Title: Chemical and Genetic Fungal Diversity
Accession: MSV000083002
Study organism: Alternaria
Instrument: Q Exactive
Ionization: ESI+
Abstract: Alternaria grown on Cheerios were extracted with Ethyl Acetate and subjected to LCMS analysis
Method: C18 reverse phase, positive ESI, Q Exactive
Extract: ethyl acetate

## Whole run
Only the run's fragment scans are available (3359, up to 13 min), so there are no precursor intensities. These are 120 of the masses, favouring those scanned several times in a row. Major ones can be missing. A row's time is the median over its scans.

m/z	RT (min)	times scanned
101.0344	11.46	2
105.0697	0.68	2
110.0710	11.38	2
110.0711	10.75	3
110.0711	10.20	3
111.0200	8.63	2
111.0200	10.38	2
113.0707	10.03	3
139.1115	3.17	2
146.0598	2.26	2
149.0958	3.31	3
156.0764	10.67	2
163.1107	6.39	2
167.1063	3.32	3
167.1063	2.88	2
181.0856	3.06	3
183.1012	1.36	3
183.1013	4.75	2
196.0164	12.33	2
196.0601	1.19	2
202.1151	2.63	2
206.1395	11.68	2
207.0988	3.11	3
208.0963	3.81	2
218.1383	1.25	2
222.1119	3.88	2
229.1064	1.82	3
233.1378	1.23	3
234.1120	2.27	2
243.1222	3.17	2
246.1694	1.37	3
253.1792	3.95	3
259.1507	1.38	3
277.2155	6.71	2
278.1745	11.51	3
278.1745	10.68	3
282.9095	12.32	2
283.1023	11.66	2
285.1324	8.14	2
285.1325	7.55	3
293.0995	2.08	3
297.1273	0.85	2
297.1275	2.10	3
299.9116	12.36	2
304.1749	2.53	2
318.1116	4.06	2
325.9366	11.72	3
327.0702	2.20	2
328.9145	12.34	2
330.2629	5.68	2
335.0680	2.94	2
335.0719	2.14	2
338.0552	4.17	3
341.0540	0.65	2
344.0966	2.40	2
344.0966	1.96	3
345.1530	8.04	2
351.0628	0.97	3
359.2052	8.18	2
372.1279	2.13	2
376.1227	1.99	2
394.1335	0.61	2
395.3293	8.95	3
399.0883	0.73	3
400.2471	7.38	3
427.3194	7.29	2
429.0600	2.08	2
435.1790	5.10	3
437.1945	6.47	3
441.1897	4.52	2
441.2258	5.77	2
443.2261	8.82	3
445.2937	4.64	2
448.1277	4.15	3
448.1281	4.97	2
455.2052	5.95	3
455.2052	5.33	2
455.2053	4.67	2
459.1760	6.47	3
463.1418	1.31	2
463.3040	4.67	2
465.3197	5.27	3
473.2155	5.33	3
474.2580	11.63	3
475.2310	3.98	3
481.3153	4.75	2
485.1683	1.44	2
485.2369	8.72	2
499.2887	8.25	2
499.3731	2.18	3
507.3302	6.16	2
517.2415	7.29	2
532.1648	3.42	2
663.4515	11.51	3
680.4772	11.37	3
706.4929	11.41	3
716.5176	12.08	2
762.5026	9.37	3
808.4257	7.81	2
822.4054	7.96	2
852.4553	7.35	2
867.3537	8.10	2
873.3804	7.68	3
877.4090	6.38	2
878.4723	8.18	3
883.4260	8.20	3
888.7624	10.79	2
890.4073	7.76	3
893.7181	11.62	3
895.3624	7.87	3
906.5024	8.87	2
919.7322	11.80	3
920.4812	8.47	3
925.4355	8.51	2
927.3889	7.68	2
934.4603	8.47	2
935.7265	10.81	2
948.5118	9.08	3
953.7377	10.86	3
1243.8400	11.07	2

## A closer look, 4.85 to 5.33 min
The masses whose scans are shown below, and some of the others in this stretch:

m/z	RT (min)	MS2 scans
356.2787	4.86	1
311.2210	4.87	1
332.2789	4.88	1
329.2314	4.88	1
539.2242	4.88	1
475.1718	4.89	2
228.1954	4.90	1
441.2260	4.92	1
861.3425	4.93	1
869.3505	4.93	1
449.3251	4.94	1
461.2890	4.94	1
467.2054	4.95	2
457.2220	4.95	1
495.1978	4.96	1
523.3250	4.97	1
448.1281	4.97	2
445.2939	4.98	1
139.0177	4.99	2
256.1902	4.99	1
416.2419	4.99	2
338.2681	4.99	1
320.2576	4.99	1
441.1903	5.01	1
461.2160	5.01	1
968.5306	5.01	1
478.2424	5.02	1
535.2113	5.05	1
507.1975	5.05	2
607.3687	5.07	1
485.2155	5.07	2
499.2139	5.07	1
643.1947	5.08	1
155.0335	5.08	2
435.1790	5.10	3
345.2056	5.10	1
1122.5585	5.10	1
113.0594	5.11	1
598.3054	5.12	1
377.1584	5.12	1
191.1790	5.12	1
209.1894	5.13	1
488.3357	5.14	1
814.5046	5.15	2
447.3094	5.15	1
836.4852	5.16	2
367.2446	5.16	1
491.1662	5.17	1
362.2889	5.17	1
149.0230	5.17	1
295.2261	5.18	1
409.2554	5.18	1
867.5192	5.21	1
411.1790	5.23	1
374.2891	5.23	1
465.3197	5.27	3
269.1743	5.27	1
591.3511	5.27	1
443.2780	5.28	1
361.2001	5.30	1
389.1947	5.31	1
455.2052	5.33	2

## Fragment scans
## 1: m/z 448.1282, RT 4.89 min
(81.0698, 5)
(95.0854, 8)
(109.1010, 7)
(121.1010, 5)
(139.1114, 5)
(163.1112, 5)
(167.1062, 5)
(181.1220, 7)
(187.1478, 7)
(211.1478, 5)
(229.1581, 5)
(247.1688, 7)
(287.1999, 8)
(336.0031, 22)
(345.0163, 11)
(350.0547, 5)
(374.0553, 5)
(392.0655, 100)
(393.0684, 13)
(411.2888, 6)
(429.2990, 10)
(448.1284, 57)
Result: Likely metal adduct ion. Estimated probability 0.50.

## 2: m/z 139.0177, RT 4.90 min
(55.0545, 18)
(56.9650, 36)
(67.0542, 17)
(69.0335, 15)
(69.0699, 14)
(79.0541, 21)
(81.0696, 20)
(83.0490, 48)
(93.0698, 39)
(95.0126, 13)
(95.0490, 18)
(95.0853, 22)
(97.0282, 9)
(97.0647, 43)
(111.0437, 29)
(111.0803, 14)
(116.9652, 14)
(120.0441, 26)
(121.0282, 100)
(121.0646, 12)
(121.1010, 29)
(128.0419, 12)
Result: Reads as calcium adduct ion (CaC4H7N2O+). This scan alone may not settle the call. Estimated probability 0.77.

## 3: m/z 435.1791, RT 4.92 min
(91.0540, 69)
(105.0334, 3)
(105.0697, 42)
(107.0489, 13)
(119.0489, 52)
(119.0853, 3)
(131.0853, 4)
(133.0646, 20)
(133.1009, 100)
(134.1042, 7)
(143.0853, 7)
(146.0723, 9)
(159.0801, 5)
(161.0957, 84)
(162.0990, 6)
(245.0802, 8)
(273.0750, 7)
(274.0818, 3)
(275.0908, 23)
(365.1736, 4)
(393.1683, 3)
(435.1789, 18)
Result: Ion formula probably C26H27O6+. Estimated probability 0.61.
Peak assignments:
  91.0540 C7H7+
  105.0697 C8H9+
  107.0489 C7H7O+
  119.0489 C8H7O+
  131.0853 C10H11+
  133.0646 C9H9O+
  133.1009 C10H13+
  143.0853 C11H11+
  159.0801 C11H11O+
  161.0957 C11H13O+
  245.0802 C14H13O4+ (C12H14O2 lost)
  273.0750 C15H13O5+ (C11H14O lost)
  275.0908 C15H15O5+ (C11H12O lost)
  435.1789 C26H27O6+ precursor

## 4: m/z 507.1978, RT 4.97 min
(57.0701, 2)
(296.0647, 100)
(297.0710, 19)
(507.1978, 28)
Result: Ion C27H32NaO8+, likely [M+Na]+ of C27H32O8; structure open. Another ion of the same compound would help confirm this. Estimated probability 0.75.
Peak assignments:
  296.0647 C15H13NaO5+•
  507.1978 C27H32NaO8+ precursor

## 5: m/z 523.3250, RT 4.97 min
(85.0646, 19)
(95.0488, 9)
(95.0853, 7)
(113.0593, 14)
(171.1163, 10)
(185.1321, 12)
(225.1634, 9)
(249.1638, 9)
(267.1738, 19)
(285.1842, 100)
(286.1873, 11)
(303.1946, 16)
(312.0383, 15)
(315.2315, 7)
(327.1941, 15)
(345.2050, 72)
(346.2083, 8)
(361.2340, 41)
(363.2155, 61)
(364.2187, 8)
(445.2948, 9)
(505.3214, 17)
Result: Ion C29H47O8+, likely [M+H]+ of C29H46O8; structure open. Estimated probability 0.99.
Peak assignments:
  85.0646 C5H9O+
  95.0488 C6H7O+
  95.0853 C7H11+
  113.0593 C6H9O2+
  171.1163 C13H15+
  185.1321 C14H17+
  225.1634 C17H21+
  249.1638 C19H21+
  267.1738 C19H23O+
  285.1842 C19H25O2+
  303.1946 C19H27O3+
  315.2315 C21H31O2+
  345.2050 C21H29O4+ (C8H18O4 lost)
  363.2155 C21H31O5+ (C8H16O3 lost)
  445.2948 C27H41O5+ (C2H6O3 lost)

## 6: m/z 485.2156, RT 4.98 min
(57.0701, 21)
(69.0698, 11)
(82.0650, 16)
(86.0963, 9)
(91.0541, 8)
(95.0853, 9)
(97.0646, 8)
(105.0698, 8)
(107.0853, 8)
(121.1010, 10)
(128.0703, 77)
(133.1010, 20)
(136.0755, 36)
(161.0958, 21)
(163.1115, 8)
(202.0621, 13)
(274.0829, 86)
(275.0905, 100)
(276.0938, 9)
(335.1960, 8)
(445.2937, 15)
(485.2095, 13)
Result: Appears at about the same time as scan 4, and together they fit one molecule, C27H32O8, as [M+Na]+ there and [M+H]+ here. That would make the ion C27H33O8+.
Peak assignments:
  57.0701 C4H9+
  69.0698 C5H9+
  91.0541 C7H7+
  95.0853 C7H11+
  97.0646 C6H9O+
  105.0698 C8H9+
  107.0853 C8H11+
  121.1010 C9H13+
  133.1010 C10H13+
  161.0958 C11H13O+
  163.1115 C11H15O+
  202.0621 C12H10O3+•
  274.0829 C15H14O5+•
  275.0905 C15H15O5+

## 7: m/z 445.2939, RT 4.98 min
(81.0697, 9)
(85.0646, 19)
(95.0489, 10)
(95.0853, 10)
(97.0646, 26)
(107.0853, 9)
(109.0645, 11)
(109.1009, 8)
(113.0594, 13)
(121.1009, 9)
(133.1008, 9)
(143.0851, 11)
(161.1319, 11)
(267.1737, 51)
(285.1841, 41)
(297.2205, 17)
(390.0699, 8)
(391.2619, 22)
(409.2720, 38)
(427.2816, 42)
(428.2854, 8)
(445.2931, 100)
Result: Ion C27H41O5+, likely [M+H]+ of C27H40O5; structure open. Estimated probability 0.85.
Peak assignments:
  81.0697 C6H9+
  85.0646 C5H9O+
  95.0489 C6H7O+
  95.0853 C7H11+
  97.0646 C6H9O+
  107.0853 C8H11+
  109.0645 C7H9O+
  109.1009 C8H13+
  113.0594 C6H9O2+
  121.1009 C9H13+
  133.1008 C10H13+
  143.0851 C11H11+
  161.1319 C12H17+
  267.1737 C19H23O+ (C8H18O4 lost)
  285.1841 C19H25O2+ (C8H16O3 lost)
  297.2205 C21H29O+ (C6H12O4 lost)
  391.2619 C27H35O2+ (3 H2O lost)
  409.2720 C27H37O3+ (2 H2O lost)
  445.2931 C27H41O5+ precursor

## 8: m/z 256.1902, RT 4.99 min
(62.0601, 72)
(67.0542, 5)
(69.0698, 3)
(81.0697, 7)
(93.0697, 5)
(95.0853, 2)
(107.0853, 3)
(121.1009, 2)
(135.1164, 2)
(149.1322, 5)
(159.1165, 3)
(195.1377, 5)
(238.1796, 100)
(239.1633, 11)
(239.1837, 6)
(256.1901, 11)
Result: A weak lead: NAE 12:2;O, C14H25NO3, [M+H]+. Estimated probability 0.55.
Peak assignments:
  62.0601 C2H8NO+ (C12H18O2 lost)
  67.0542 C5H7+ (C9H19NO3 lost)
  81.0697 C6H9+ (C8H17NO3 lost)
  93.0697 C7H9+ (C7H17NO3 lost)
  149.1322 C11H17+ (C3H9NO3 lost)
  195.1377 C12H19O2+ (C2H7NO lost)
  238.1796 C14H24NO2+ (H2O lost)
  239.1633 C14H23O3+ (NH3 lost)
  256.1901 C14H26NO3+ precursor

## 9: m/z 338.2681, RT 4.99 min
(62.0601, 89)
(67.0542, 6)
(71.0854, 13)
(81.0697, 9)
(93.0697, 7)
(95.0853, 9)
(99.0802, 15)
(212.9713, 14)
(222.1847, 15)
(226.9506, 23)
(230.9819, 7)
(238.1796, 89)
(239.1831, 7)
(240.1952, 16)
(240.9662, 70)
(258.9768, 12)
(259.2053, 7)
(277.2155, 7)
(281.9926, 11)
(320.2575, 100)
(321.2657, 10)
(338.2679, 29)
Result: Likely the lipid NAE 18:3;O (C20H35NO3, [M+H]+). Estimated probability 0.78.
Peak assignments:
  62.0601 C2H8NO+
  67.0542 C5H7+
  71.0854 C5H11+
  81.0697 C6H9+
  93.0697 C7H9+
  95.0853 C7H11+
  99.0802 C6H11O+
  222.1847 C14H24NO+ (C6H12O2 lost)
  238.1796 C14H24NO2+ (C6H12O lost)
  240.1952 C14H26NO2+ (C6H10O lost)
  259.2053 C18H27O+
  277.2155 C18H29O2+ (C2H7NO lost)
  320.2575 C20H34NO2+ (H2O lost)
  338.2679 C20H36NO3+ precursor

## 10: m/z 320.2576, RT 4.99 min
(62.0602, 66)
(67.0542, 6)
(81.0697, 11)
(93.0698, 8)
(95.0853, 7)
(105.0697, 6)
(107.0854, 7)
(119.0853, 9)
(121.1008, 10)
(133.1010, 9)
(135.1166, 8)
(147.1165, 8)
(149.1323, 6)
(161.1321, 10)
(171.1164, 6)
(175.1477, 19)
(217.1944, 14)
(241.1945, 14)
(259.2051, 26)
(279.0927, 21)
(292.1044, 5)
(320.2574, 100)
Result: Elutes with scan 9, and together they fit one molecule, C20H35NO3, as [M+H]+ there and [M+H-H2O]+ here. From this scan alone: NAE 18:4, C20H33NO2, [M+H]+; N-acylethanolamine by its class-specific fragments.
Peak assignments:
  62.0602 C2H8NO+
  67.0542 C5H7+
  81.0697 C6H9+
  93.0698 C7H9+
  95.0853 C7H11+
  105.0697 C8H9+
  107.0854 C8H11+
  119.0853 C9H11+
  121.1008 C9H13+ (C11H21NO2 lost)
  133.1010 C10H13+ (C10H21NO2 lost)
  135.1166 C10H15+ (C10H19NO2 lost)
  147.1165 C11H15+ (C9H19NO2 lost)
  149.1323 C11H17+ (C9H17NO2 lost)
  161.1321 C12H17+ (C8H17NO2 lost)
  171.1164 C13H15+
  175.1477 C13H19+ (C7H15NO2 lost)
  217.1944 C16H25+ (C4H9NO2 lost)
  241.1945 C18H25+
  259.2051 C18H27O+ (C2H7NO lost)
  320.2574 C20H34NO2+ precursor

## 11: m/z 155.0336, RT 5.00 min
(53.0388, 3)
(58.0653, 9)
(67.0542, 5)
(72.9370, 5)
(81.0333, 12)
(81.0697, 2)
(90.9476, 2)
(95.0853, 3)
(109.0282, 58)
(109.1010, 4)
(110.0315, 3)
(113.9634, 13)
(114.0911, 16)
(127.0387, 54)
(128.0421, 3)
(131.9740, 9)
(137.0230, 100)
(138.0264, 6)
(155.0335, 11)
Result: Ion C7H7O4+, likely [M+H]+ of C7H6O4; structure open. Estimated probability 0.90.
Peak assignments:
  67.0542 C5H7+ (C2O4 lost)
  81.0333 C5H5O+ (C2H2O3 lost)
  109.0282 C6H5O2+ (CH2O2 lost)
  127.0387 C6H7O3+ (CO lost)
  137.0230 C7H5O3+ (H2O lost)
  155.0335 C7H7O4+ precursor

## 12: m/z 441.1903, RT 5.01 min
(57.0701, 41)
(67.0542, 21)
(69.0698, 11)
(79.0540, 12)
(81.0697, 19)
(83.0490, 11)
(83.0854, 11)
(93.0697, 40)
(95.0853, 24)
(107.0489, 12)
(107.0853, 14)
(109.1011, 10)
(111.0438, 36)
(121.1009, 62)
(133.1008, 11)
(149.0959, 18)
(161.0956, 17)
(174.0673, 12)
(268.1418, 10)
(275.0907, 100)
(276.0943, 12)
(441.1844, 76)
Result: Ranked ion formulas (unconfirmed): C25H29O7+ 0.82. If right, neutral C25H28O7, [M+H]+. If C25H29O7+: assigned ions: 275.0907 C15H15O5+, 161.0956 C11H13O+, 149.0959 C10H13O+, 133.1008 C10H13+, 121.1009 C9H13+, 111.0438 C6H7O2+, 109.1011 C8H13+, 107.0853 C8H11+, 107.0489 C7H7O+, 95.0853 C7H11+, 93.0697 C7H9+, 83.0854 C6H11+, 83.0490 C5H7O+, 81.0697 C6H9+, 79.0540 C6H7+, 69.0698 C5H9+, 67.0542 C5H7+, 57.0701 C4H9+. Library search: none. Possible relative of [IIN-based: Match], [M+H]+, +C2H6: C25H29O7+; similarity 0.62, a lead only.

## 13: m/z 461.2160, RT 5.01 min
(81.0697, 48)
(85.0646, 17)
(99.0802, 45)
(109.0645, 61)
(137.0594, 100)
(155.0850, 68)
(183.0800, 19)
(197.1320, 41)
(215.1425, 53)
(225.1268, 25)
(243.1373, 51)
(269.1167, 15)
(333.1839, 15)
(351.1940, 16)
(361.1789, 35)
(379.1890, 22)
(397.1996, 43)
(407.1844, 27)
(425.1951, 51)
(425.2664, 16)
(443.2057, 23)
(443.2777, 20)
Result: Composition C25H33O8+; not identified further. Estimated probability 1.00.
Peak assignments:
  81.0697 C6H9+
  85.0646 C5H9O+
  99.0802 C6H11O+
  109.0645 C7H9O+
  137.0594 C8H9O2+
  155.0850 C12H11+
  183.0800 C13H11O+
  197.1320 C15H17+
  215.1425 C15H19O+
  225.1268 C16H17O+
  243.1373 C16H19O2+
  269.1167 C17H17O3+ (C8H16O5 lost)
  333.1839 C23H25O2+
  351.1940 C23H27O3+ (C2H6O5 lost)
  361.1789 C24H25O3+
  379.1890 C24H27O4+
  397.1996 C24H29O5+ (CH2O2 + H2O lost)
  407.1844 C25H27O5+ (3 H2O lost)
  425.1951 C25H29O6+ (2 H2O lost)
  443.2057 C25H31O7+ (H2O lost)

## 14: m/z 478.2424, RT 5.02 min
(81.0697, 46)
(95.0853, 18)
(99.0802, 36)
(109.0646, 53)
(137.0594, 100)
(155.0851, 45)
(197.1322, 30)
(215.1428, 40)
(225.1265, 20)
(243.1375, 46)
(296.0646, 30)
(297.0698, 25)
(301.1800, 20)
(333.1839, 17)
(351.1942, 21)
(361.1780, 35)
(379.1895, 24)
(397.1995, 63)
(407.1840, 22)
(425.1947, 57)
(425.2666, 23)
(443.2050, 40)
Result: Ion C25H36NO8+, likely [M+NH4]+ of C25H32O8; structure open. Estimated probability 0.92.
Peak assignments:
  81.0697 C6H9+
  95.0853 C7H11+
  99.0802 C6H11O+
  109.0646 C7H9O+
  137.0594 C8H9O2+
  155.0851 C12H11+
  197.1322 C15H17+
  215.1428 C15H19O+
  225.1265 C16H17O+
  243.1375 C16H19O2+
  301.1800 C19H25O3+ (C6H11NO5 lost)
  333.1839 C23H25O2+
  351.1942 C23H27O3+
  361.1780 C24H25O3+
  379.1895 C24H27O4+
  397.1995 C24H29O5+
  407.1840 C25H27O5+
  425.1947 C25H29O6+ (2 H2O + NH3 lost)
  443.2050 C25H31O7+ (H2O + NH3 lost)

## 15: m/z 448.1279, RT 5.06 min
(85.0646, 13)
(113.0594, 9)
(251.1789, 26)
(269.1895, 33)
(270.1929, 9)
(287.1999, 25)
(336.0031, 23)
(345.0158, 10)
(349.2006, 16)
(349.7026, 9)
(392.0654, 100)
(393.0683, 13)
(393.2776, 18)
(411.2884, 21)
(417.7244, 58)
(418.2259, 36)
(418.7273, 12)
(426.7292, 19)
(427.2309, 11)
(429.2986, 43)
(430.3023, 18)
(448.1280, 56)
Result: Losses from the precursor: C4H8 to 392.0654. Fragments with one fitting formula: 113.0594 C6H9O2+, 85.0646 C5H9O+. No formula scored well. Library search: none.

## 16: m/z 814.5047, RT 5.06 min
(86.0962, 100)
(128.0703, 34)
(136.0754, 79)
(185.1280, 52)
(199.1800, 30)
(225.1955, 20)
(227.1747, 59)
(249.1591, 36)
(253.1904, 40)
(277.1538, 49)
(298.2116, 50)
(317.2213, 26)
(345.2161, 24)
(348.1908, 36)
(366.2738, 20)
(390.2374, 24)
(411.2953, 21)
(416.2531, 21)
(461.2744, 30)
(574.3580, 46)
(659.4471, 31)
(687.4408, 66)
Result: Fragments with one fitting formula: 136.0754 C8H10NO+, 128.0703 C6H10NO2+, 86.0962 C5H12N+. Often a marker: 136.0754 (tyrosine immonium), 86.0962 (leucine or isoleucine immonium); isomers are possible. No formula scored well. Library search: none.

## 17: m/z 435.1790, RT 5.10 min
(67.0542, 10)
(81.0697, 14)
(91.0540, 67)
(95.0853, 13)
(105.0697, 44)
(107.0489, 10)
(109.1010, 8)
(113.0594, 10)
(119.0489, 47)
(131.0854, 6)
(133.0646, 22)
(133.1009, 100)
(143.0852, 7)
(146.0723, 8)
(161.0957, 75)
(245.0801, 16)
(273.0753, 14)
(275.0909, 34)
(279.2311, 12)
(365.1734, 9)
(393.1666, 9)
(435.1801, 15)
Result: Ion formula probably C26H27O6+. Estimated probability 0.61.
Peak assignments:
  67.0542 C5H7+
  81.0697 C6H9+
  91.0540 C7H7+
  95.0853 C7H11+
  105.0697 C8H9+
  107.0489 C7H7O+
  109.1010 C8H13+
  113.0594 C6H9O2+
  119.0489 C8H7O+
  131.0854 C10H11+
  133.0646 C9H9O+
  133.1009 C10H13+
  143.0852 C11H11+
  161.0957 C11H13O+
  245.0801 C14H13O4+ (C12H14O2 lost)
  273.0753 C15H13O5+ (C11H14O lost)
  275.0909 C15H15O5+ (C11H12O lost)
  365.1734 C23H25O4+ (C3H2O2 lost)
  435.1801 C26H27O6+ precursor

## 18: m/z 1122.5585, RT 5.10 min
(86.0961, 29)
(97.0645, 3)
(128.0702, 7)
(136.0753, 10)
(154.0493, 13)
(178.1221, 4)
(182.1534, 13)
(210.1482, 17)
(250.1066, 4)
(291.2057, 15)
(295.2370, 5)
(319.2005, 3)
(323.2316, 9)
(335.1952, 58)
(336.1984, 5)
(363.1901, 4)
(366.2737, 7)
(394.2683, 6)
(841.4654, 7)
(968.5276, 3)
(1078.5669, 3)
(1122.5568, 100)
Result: Fragments with one fitting formula: 154.0493 C7H8NO3+, 136.0753 C8H10NO+, 128.0702 C6H10NO2+, 97.0645 C6H9O+, 86.0961 C5H12N+. Often a marker: 136.0753 (tyrosine immonium), 86.0961 (leucine or isoleucine immonium); isomers are possible. No formula scored well. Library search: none.

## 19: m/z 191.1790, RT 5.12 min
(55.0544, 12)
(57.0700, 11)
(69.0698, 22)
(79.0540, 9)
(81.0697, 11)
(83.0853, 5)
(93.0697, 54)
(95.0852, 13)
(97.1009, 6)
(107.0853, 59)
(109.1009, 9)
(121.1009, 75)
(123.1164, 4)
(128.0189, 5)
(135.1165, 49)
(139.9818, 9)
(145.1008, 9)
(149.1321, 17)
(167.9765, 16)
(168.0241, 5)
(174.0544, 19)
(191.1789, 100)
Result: Composition C14H23+; not identified further. Estimated probability 1.00.
Peak assignments:
  55.0544 C4H7+ (C10H16 lost)
  57.0700 C4H9+ (C10H14 lost)
  69.0698 C5H9+ (C9H14 lost)
  79.0540 C6H7+ (C8H16 lost)
  81.0697 C6H9+ (C8H14 lost)
  83.0853 C6H11+ (C8H12 lost)
  93.0697 C7H9+ (C7H14 lost)
  95.0852 C7H11+ (C7H12 lost)
  97.1009 C7H13+ (C7H10 lost)
  107.0853 C8H11+ (C6H12 lost)
  109.1009 C8H13+ (C6H10 lost)
  121.1009 C9H13+ (C5H10 lost)
  123.1164 C9H15+ (C5H8 lost)
  135.1165 C10H15+ (C4H8 lost)
  149.1321 C11H17+ (C3H6 lost)
  191.1789 C14H23+ precursor

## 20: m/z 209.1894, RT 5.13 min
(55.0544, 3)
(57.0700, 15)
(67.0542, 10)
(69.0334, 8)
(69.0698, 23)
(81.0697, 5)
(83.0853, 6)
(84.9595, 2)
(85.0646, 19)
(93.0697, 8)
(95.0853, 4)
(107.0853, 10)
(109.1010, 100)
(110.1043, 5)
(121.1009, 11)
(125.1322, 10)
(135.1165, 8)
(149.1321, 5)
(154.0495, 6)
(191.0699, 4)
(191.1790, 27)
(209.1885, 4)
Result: Composition C14H25O+; not identified further. Estimated probability 1.00.
Peak assignments:
  57.0700 C4H9+ (C10H16O lost)
  67.0542 C5H7+ (C9H18O lost)
  69.0334 C4H5O+ (C10H20 lost)
  69.0698 C5H9+ (C9H16O lost)
  81.0697 C6H9+ (C8H16O lost)
  83.0853 C6H11+ (C8H14O lost)
  85.0646 C5H9O+ (C9H16 lost)
  93.0697 C7H9+ (C7H16O lost)
  95.0853 C7H11+ (C7H14O lost)
  107.0853 C8H11+ (C6H14O lost)
  109.1010 C8H13+ (C6H12O lost)
  121.1009 C9H13+ (C5H12O lost)
  125.1322 C9H17+ (C5H8O lost)
  135.1165 C10H15+ (C4H10O lost)
  149.1321 C11H17+ (C3H8O lost)
  191.1790 C14H23+ (H2O lost)
  209.1885 C14H25O+ precursor

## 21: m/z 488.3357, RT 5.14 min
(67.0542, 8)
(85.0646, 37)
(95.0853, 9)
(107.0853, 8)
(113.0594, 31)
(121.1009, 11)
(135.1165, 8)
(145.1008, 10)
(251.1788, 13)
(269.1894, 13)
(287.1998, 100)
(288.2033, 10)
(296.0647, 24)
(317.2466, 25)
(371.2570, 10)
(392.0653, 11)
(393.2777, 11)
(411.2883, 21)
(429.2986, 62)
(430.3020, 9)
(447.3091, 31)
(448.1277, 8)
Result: Composition C29H46NO5+; not identified further. Another ion of the same compound would help confirm this. Estimated probability 0.94.
Peak assignments:
  67.0542 C5H7+
  85.0646 C5H9O+
  95.0853 C7H11+
  107.0853 C8H11+
  113.0594 C6H9O2+
  121.1009 C9H13+
  135.1165 C10H15+
  145.1008 C11H13+
  251.1788 C19H23+
  269.1894 C19H25O+
  287.1998 C19H27O2+
  317.2466 C21H33O2+ (C8H13NO3 lost)
  371.2570 C24H35O3+ (C5H11NO2 lost)
  393.2777 C27H37O2+
  411.2883 C27H39O3+ (C2H7NO2 lost)
  429.2986 C27H41O4+ (C2H5NO lost)
  447.3091 C27H43O5+ (C2H3N lost)

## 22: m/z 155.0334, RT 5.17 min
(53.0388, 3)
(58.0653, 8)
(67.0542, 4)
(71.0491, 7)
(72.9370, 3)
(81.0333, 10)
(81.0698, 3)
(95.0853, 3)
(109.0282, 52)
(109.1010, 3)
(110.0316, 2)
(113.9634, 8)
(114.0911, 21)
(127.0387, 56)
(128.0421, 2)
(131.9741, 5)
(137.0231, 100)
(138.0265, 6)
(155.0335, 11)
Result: Ion C7H7O4+, likely [M+H]+ of C7H6O4; structure open. Estimated probability 0.90.
Peak assignments:
  67.0542 C5H7+ (C2O4 lost)
  71.0491 C4H7O+ (C3O3 lost)
  81.0333 C5H5O+ (C2H2O3 lost)
  109.0282 C6H5O2+ (CH2O2 lost)
  127.0387 C6H7O3+ (CO lost)
  137.0231 C7H5O3+ (H2O lost)
  155.0335 C7H7O4+ precursor

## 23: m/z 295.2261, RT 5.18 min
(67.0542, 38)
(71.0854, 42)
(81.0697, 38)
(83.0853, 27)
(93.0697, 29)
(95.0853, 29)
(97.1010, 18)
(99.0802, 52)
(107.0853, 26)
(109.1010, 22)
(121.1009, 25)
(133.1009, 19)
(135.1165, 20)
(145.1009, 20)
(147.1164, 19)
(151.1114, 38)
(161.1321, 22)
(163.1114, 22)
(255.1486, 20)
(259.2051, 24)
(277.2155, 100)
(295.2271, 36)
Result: A weak lead: FA 18:3;O, C18H30O3, [M+H]+. Estimated probability 0.54.
Peak assignments:
  67.0542 C5H7+
  71.0854 C5H11+
  81.0697 C6H9+
  83.0853 C6H11+
  93.0697 C7H9+
  95.0853 C7H11+
  97.1010 C7H13+ (C11H18O3 lost)
  99.0802 C6H11O+ (C12H20O2 lost)
  107.0853 C8H11+ (C10H20O3 lost)
  109.1010 C8H13+ (C10H18O3 lost)
  121.1009 C9H13+ (C9H18O3 lost)
  133.1009 C10H13+ (C8H18O3 lost)
  135.1165 C10H15+ (C8H16O3 lost)
  145.1009 C11H13+
  147.1164 C11H15+ (C7H16O3 lost)
  151.1114 C10H15O+ (C8H16O2 lost)
  161.1321 C12H17+ (C6H14O3 lost)
  163.1114 C11H15O+ (C7H16O2 lost)
  259.2051 C18H27O+ (2 H2O lost)
  277.2155 C18H29O2+ (H2O lost)
  295.2271 C18H31O3+ precursor

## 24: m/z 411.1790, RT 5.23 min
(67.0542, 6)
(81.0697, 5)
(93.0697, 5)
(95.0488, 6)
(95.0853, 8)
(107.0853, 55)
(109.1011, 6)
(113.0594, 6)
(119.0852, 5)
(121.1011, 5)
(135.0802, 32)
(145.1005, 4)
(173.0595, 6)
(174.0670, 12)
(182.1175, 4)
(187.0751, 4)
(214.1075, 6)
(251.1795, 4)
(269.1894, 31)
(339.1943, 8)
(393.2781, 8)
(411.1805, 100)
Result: Composition C24H27O6+; not identified further. Estimated probability 0.90.
Peak assignments:
  67.0542 C5H7+
  81.0697 C6H9+
  93.0697 C7H9+
  95.0488 C6H7O+
  95.0853 C7H11+
  107.0853 C8H11+
  109.1011 C8H13+
  113.0594 C6H9O2+
  119.0852 C9H11+
  121.1011 C9H13+
  135.0802 C9H11O+
  145.1005 C11H13+
  173.0595 C11H9O2+
  174.0670 C11H10O2+•
  187.0751 C12H11O2+
  251.1795 C19H23+ (C5H4O6 lost)
  339.1943 C22H27O3+ (C2O3 lost)
  411.1805 C24H27O6+ precursor

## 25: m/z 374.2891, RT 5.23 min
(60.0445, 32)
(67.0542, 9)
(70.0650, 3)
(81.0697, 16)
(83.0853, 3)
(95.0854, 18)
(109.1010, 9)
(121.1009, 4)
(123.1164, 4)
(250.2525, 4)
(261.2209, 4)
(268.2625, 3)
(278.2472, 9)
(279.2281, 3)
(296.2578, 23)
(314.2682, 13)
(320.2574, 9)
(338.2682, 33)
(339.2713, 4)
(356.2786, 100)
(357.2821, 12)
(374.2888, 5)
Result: A weak lead: Cer 20:1;O4, C20H39NO5, [M+H]+. Estimated probability 0.74.
Peak assignments:
  60.0445 C2H6NO+
  67.0542 C5H7+
  81.0697 C6H9+
  95.0854 C7H11+
  109.1010 C8H13+
  250.2525 C17H32N+ (C3H8O5 lost)
  261.2209 C18H29O+
  278.2472 C18H32NO+
  296.2578 C18H34NO2+ (C2H6O3 lost)
  314.2682 C18H36NO3+ (C2H4O2 lost)
  320.2574 C20H34NO2+ (3 H2O lost)
  338.2682 C20H36NO3+ (2 H2O lost)
  356.2786 C20H38NO4+ (H2O lost)
  374.2888 C20H40NO5+ precursor

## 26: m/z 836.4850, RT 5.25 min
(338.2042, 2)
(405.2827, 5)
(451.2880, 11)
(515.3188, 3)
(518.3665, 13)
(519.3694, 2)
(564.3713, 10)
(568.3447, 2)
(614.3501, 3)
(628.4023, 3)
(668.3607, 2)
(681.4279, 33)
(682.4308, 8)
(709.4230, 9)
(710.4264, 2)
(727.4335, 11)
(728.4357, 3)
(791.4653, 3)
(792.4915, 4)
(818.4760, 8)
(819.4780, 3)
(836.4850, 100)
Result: Losses from the precursor: H2O to 818.4760, CH3NO to 791.4653. No formula scored well. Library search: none.

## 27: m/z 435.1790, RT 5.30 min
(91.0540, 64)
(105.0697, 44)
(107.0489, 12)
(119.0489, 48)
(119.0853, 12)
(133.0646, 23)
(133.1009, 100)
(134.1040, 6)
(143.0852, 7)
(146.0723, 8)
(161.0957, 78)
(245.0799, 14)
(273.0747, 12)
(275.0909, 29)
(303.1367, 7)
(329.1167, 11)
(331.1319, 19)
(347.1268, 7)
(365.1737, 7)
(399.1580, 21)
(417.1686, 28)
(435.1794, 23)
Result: Ion formula probably C26H27O6+. Estimated probability 0.61.
Peak assignments:
  91.0540 C7H7+
  105.0697 C8H9+
  107.0489 C7H7O+
  119.0489 C8H7O+
  119.0853 C9H11+
  133.0646 C9H9O+
  133.1009 C10H13+
  143.0852 C11H11+
  161.0957 C11H13O+
  245.0799 C14H13O4+ (C12H14O2 lost)
  273.0747 C15H13O5+ (C11H14O lost)
  275.0909 C15H15O5+ (C11H12O lost)
  303.1367 C21H19O2+ (C5H8O4 lost)
  329.1167 C22H17O3+ (C4H10O3 lost)
  331.1319 C22H19O3+ (C4H8O3 lost)
  347.1268 C22H19O4+ (C4H8O2 lost)
  365.1737 C23H25O4+ (C3H2O2 lost)
  399.1580 C26H23O4+ (2 H2O lost)
  417.1686 C26H25O5+ (H2O lost)
  435.1794 C26H27O6+ precursor

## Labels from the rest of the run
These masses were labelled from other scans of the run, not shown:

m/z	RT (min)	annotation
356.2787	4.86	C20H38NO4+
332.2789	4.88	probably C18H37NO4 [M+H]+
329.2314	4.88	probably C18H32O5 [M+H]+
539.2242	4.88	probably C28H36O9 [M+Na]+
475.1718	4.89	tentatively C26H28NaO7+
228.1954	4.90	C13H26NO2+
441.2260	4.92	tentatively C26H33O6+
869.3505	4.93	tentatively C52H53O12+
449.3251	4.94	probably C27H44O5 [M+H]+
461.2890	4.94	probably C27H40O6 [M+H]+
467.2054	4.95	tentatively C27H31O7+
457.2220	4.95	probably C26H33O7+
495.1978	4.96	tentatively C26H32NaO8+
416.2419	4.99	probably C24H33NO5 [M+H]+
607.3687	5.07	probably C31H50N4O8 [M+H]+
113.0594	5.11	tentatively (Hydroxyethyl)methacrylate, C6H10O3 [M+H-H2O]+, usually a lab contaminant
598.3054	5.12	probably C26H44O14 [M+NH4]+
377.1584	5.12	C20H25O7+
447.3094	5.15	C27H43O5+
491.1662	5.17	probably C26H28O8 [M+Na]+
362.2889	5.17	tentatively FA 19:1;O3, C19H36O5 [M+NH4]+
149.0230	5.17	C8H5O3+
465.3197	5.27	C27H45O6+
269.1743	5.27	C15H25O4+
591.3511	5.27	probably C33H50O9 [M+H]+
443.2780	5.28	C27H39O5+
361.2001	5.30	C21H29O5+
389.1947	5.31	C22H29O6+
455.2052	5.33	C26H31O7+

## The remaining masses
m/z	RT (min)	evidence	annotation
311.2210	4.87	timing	probably [M+H-H2O]+ of the molecule that gives 329.2314 (C18H32O5)
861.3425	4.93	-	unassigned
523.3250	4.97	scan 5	probably C29H46O8 [M+H]+
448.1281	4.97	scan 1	probably a metal adduct ion
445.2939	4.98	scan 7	probably C27H40O5 [M+H]+
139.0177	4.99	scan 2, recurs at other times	probably a calcium adduct ion (perhaps background, or a peak's tail)
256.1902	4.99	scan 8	tentatively NAE 12:2;O, C14H25NO3 [M+H]+
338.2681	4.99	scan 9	likely NAE 18:3;O, C20H35NO3 [M+H]+
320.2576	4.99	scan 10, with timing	NAE 18:4, C20H33NO2 [M+H]+, though it may just be [M+H-H2O]+ of the molecule that gives 338.2681 (likely NAE 18:3;O)
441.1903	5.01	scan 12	unassigned
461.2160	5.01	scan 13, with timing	probably [M+H]+ of the molecule that gives 478.2424 (C25H32O8)
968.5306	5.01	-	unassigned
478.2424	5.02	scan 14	probably C25H32O8 [M+NH4]+
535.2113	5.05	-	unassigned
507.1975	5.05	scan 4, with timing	probably [M+Na]+ of the molecule that gives 485.2155 (C27H32O8)
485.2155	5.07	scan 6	probably C27H32O8 [M+H]+
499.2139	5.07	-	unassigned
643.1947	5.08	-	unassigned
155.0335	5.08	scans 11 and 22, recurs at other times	probably C7H6O4 [M+H]+ (perhaps background, or a peak's tail)
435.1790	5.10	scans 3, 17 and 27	tentatively C26H27O6+
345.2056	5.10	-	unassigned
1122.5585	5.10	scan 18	unassigned
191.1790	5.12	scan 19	C14H23+
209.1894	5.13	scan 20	C14H25O+
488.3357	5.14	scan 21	probably C29H46NO5+
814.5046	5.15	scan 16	unassigned
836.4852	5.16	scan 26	unassigned
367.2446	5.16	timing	probably [M+Na]+ of the molecule that gives 362.2889 (tentatively FA 19:1;O3)
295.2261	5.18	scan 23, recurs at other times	tentatively FA 18:3;O, C18H30O3 [M+H]+ (perhaps background, or a peak's tail)
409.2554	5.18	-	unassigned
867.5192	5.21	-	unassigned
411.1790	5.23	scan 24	C24H27O6+
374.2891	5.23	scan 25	tentatively Cer 20:1;O4, C20H39NO5 [M+H]+

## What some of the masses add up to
- At 4.88 min, 2 masses probably come from one molecule, C18H32O5: 329.2314 [M+H]+ and 311.2210 [M+H-H2O]+.
- At 5.02 min, 2 masses probably come from one molecule, C25H32O8: 478.2424 [M+NH4]+ and 461.2160 [M+H]+.
- At 5.07 min, 2 masses probably come from one molecule, C27H32O8: 485.2155 [M+H]+ and 507.1975 [M+Na]+.
- At 5.17 min, 2 masses probably come from one molecule, tentatively FA 19:1;O3 (C19H36O5): 362.2889 [M+NH4]+ and 367.2446 [M+Na]+.